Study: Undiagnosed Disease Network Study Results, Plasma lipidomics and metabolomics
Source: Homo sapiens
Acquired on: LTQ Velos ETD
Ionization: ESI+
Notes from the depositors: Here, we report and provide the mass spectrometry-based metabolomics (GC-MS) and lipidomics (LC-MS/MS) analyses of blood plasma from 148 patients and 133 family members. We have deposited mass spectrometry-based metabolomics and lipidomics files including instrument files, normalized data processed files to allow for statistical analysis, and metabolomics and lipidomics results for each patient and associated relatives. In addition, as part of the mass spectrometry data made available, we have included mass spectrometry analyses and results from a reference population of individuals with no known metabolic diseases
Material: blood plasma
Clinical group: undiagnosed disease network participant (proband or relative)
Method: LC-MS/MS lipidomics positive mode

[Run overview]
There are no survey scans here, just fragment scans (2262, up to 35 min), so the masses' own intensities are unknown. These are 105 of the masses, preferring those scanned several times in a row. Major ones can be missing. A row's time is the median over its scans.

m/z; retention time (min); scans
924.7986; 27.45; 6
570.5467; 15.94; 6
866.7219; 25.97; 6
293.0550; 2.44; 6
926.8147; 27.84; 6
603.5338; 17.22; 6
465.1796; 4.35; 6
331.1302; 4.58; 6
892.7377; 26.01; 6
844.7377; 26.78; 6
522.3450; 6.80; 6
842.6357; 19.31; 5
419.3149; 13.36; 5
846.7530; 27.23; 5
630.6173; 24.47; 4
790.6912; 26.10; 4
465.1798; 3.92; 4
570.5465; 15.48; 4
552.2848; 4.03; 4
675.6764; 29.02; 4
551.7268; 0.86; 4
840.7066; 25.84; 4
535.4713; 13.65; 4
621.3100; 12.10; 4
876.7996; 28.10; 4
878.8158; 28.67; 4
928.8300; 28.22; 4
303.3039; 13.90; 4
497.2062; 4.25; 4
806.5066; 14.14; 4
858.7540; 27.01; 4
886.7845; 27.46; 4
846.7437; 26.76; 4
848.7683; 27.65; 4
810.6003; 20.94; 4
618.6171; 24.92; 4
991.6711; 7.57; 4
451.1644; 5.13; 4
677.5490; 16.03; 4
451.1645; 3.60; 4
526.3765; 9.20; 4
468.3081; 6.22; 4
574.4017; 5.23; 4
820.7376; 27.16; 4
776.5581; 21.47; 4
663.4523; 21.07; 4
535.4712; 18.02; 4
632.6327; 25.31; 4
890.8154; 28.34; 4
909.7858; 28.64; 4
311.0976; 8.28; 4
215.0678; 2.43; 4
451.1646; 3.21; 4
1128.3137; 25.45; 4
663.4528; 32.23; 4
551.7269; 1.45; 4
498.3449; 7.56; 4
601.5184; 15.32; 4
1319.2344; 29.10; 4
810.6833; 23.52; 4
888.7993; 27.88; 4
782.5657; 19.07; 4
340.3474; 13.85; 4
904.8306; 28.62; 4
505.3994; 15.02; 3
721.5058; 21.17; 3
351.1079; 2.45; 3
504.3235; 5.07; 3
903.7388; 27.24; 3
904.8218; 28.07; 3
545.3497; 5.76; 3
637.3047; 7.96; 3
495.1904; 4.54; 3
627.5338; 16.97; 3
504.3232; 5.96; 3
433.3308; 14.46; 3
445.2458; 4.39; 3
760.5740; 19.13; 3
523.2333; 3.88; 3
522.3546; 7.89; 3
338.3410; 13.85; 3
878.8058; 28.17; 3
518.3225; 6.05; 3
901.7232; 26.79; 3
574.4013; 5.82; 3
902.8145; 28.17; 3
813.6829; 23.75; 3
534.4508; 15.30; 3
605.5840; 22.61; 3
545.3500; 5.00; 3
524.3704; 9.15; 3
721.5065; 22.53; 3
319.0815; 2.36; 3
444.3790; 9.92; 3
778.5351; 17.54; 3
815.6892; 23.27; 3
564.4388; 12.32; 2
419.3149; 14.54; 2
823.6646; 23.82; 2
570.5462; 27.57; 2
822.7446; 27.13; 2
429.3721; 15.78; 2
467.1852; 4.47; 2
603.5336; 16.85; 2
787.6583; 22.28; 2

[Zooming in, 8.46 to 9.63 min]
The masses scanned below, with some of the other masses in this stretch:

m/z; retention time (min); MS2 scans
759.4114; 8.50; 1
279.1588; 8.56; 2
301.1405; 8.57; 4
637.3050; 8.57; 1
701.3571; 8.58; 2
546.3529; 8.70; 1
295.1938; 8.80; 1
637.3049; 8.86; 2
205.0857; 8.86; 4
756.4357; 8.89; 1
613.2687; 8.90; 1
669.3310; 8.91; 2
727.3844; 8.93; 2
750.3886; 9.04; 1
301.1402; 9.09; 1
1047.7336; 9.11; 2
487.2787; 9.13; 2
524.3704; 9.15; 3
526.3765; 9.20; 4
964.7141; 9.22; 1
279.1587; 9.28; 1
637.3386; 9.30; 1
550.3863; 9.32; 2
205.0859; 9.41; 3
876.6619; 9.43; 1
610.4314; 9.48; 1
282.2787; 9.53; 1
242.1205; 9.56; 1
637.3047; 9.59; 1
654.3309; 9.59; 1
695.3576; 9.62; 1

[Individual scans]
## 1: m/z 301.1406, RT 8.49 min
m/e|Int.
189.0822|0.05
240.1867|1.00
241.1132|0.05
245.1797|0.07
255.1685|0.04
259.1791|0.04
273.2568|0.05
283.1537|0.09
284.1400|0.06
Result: Ion formula probably C16H22NaO4+. This scan alone may not settle the call.

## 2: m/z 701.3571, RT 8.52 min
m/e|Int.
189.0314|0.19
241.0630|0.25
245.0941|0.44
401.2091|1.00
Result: Ion formula probably C35H59O10P2+.
Annotated peaks: 189.0314 C7H10O4P+; 241.0630 C11H14O4P+; 245.0941 C11H18O4P+; 401.2091 C20H34O6P+

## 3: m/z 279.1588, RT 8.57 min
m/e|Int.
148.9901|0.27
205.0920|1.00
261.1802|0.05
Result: Ion formula probably C16H23O4+. Much of the strong signal is not assigned to this ion.

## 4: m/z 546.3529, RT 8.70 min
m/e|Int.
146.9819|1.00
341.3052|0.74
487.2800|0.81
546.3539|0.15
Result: Probably LPC 18:0, C26H54NO7P, as [M+Na]+.
Annotated peaks: 146.9819 C2H5NaO4P+; 341.3052 C21H41O3+; 487.2800 C23H45NaO7P+; 546.3539 C26H54NNaO7P+ (precursor)

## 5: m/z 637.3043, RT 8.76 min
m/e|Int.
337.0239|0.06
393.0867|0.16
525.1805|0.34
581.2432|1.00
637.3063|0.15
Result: Mass differences fit C4H8 to 581.2432. Ranked ion formulas (unconfirmed): C27H50NaO15+ 0.38.

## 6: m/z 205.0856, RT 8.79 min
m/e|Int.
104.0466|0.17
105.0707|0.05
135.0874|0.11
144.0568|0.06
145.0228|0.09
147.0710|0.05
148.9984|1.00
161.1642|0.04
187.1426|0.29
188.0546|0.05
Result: Ion formula probably C12H13O3+. This scan alone may not settle the call. Much of the strong signal is not assigned to this ion.

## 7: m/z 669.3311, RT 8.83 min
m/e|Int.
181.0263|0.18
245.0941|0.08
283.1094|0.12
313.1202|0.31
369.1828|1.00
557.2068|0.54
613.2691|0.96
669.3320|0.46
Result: Mass differences fit C4H8 to 613.2691. Ranked ion formulas (unconfirmed): C34H55O9P2+ 0.19.

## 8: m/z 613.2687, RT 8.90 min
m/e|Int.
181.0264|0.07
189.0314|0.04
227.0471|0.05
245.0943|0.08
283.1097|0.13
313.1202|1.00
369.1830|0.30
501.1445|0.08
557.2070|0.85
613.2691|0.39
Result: Mass differences fit C4H8 to 557.2070. Ranked ion formulas (unconfirmed): C30H47O9P2+ 0.21.

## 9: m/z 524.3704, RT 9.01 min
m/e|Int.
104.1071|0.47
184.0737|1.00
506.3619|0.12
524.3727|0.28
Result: lysophosphatidylcholine; LPC 18:0; C26H54NO7P; [M+H]+. Branching and the place of the chain on the backbone are not determined.
Annotated peaks: 104.1071 C5H14NO+; 184.0737 C5H15NO4P+; 506.3619 C26H53NO6P+; 524.3727 C26H55NO7P+ (precursor)

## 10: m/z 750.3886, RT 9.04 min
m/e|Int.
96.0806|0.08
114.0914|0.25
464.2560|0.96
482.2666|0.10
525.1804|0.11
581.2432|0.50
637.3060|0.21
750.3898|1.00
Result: Low-mass fragments fit 114.0914 C6H12NO+, 96.0806 C6H10N+. Ranked ion formulas (unconfirmed): C48H52N3O5+ 0.17.

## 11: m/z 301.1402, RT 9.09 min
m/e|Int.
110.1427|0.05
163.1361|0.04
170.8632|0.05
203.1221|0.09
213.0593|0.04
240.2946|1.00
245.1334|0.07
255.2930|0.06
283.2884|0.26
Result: Ion formula probably C16H22NaO4+. This scan alone may not settle the call.

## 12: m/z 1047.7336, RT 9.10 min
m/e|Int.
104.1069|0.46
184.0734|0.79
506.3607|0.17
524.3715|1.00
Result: Comes out with scan 9, and together they fit one molecule, C26H54NO7P, as [M+H]+ there and [2M+H]+ here. The ion is then C52H109N2O14P2+.
Annotated peaks: 104.1069 C5H14NO+; 184.0734 C5H15NO4P+; 506.3607 C26H53NO6P+

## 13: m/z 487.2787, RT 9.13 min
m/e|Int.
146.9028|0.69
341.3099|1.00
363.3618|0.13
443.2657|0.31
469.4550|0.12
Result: Ion formula probably C23H45NaO7P+. This scan alone may not settle the call.

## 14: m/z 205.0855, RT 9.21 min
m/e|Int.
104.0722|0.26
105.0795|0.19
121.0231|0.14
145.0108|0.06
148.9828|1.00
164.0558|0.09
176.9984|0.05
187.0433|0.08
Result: Ion formula C12H13O3+; adduct and structure open. This scan alone may not settle the call. Much of the strong signal is not assigned to this ion.

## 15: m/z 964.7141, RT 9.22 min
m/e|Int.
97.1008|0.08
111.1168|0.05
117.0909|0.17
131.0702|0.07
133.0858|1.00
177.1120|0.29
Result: Likely formula C48H98O17 ([M+NH4]+, ion C48H102NO17+). Class: Organooxygen compounds.
Annotated peaks: 97.1008 C7H13+; 111.1168 C8H15+; 117.0909 C6H13O2+; 131.0702 C6H11O3+; 133.0858 C6H13O3+; 177.1120 C8H17O4+
Structure candidates for C48H98O17 [M+NH4]+, most likely first: 0.47 CCCCCCCCCCCCCCCCOCCOCCOCCOCCOCCOCCOCCOCCOCCOCCOCCOCCOCCOCCOCCOCCO; 0.53 other

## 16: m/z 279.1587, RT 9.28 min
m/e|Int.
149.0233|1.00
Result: Tentatively Dibutyl phthalate, CCCCOC(=O)c1ccccc1C(=O)OCCCC or a related isomer (C16H22O4, [M+H]+).
Annotated peaks: 149.0233 C8H5O3+

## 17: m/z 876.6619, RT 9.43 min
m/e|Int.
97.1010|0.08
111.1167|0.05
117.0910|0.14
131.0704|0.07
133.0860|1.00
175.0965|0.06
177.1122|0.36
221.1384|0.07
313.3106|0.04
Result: Likely formula C44H90O15 ([M+NH4]+, ion C44H94NO15+).
Annotated peaks: 97.1010 C7H13+; 111.1167 C8H15+; 117.0910 C6H13O2+; 131.0704 C6H11O3+; 133.0860 C6H13O3+; 175.0965 C8H15O4+; 177.1122 C8H17O4+; 221.1384 C10H21O5+; 313.3106 C20H41O2+
Structure candidates for C44H90O15 [M+NH4]+, most likely first: 0.48 CCCCCCCCCCCCCCCCOCCOCCOCCOCCOCCOCCOCCOCCOCCOCCOCCOCCOCCOCCO; 0.52 other

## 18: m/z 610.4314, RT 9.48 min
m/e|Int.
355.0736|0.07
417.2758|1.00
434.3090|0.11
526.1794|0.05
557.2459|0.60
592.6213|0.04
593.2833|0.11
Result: Ion formula C34H60NO8+; adduct and structure open. This scan alone may not settle the call.

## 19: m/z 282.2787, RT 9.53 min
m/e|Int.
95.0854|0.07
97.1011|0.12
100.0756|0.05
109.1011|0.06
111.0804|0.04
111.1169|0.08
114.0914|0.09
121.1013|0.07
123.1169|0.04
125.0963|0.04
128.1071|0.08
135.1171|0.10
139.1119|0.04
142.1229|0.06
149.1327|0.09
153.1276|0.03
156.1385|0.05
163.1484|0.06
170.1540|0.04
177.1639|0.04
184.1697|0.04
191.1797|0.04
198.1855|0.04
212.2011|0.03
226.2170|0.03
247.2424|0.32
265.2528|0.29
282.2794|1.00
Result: Tentatively the lipid FA 18:1 amide (C18H35NO, [M+H]+).
Annotated peaks: 95.0854 C7H11+; 97.1011 C7H13+; 100.0756 C5H10NO+; 109.1011 C8H13+; 111.0804 C7H11O+; 111.1169 C8H15+; 114.0914 C6H12NO+; 121.1013 C9H13+; 123.1169 C9H15+; 125.0963 C8H13O+; 128.1071 C7H14NO+; 135.1171 C10H15+; 139.1119 C9H15O+; 142.1229 C8H16NO+; 149.1327 C11H17+; 153.1276 C10H17O+; 156.1385 C9H18NO+; 170.1540 C10H20NO+; 184.1697 C11H22NO+; 198.1855 C12H24NO+; 212.2011 C13H26NO+; 226.2170 C14H28NO+; 247.2424 C18H31+; 265.2528 C18H33O+; 282.2794 C18H36NO+ (precursor)

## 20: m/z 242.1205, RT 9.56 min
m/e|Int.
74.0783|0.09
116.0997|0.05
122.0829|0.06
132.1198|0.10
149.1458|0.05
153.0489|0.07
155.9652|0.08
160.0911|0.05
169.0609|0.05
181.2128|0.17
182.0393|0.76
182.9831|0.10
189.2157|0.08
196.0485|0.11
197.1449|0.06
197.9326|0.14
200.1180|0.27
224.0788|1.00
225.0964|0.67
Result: Ion formula probably C12H20NO2S+. Much of the strong signal is not assigned to this ion.

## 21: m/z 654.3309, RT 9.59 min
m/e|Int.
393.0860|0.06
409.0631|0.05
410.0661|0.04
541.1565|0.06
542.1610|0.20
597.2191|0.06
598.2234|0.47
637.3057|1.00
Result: Ion formula probably C33H54NO8P2+. This spectrum alone may not be enough to confirm it.
Annotated peaks: 393.0860 C15H23O8P2+; 637.3057 C33H51O8P2+
Structure candidates for C33H50O8P2 [M+NH4]+, most likely first: 0.34 CC(C)(C)c1ccc(OP2(=O)OCC3(CO2)COP(=O)(Oc2ccc(C(C)(C)C)cc2C(C)(C)C)OC3)c(C(C)(C)C)c1; 0.66 other

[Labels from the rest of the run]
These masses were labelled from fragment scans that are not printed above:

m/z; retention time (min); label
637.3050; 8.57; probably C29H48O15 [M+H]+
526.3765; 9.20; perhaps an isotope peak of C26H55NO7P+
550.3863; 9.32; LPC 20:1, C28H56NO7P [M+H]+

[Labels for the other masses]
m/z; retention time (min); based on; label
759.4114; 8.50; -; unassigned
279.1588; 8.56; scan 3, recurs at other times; tentatively C16H23O4+ (the spectrum may be mixed) (perhaps background, or a peak's tail)
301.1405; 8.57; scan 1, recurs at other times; tentatively C16H22NaO4+ (perhaps background, or a peak's tail)
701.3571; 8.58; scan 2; tentatively C35H59O10P2+
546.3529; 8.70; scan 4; likely LPC 18:0, C26H54NO7P [M+Na]+
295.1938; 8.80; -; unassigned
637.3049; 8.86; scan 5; unassigned
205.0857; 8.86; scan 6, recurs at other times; tentatively C12H13O3+ (the spectrum may be mixed) (perhaps background, or a peak's tail)
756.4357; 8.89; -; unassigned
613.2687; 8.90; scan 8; unassigned
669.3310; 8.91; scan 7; unassigned
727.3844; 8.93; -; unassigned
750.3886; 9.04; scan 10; unassigned
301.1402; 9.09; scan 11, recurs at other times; tentatively C16H22NaO4+ (perhaps background, or a peak's tail)
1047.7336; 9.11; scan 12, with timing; probably [2M+H]+ of the molecule that gives 524.3704 (LPC 18:0)
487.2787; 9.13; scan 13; tentatively C23H45NaO7P+
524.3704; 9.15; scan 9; LPC 18:0, C26H54NO7P [M+H]+
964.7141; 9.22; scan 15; probably C48H98O17 [M+NH4]+
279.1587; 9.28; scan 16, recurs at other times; tentatively Dibutyl phthalate or an isomer, C16H22O4 [M+H]+, usually a lab contaminant (perhaps background, or a peak's tail)
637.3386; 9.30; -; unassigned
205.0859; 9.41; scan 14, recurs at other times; probably C12H13O3+ (the spectrum may be mixed) (perhaps background, or a peak's tail)
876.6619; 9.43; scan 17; probably C44H90O15 [M+NH4]+
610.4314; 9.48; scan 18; probably C34H60NO8+
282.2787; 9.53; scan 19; tentatively FA 18:1 amide, C18H35NO [M+H]+, usually a lab contaminant
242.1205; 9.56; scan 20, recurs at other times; tentatively C12H20NO2S+ (the spectrum may be mixed) (perhaps background, or a peak's tail)
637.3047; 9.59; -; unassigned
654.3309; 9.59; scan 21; tentatively C33H54NO8P2+
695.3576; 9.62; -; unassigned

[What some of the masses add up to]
- At 9.15 min, 2 masses probably come from one molecule, LPC 18:0 (C26H54NO7P): 524.3704 [M+H]+ and 1047.7336 [2M+H]+.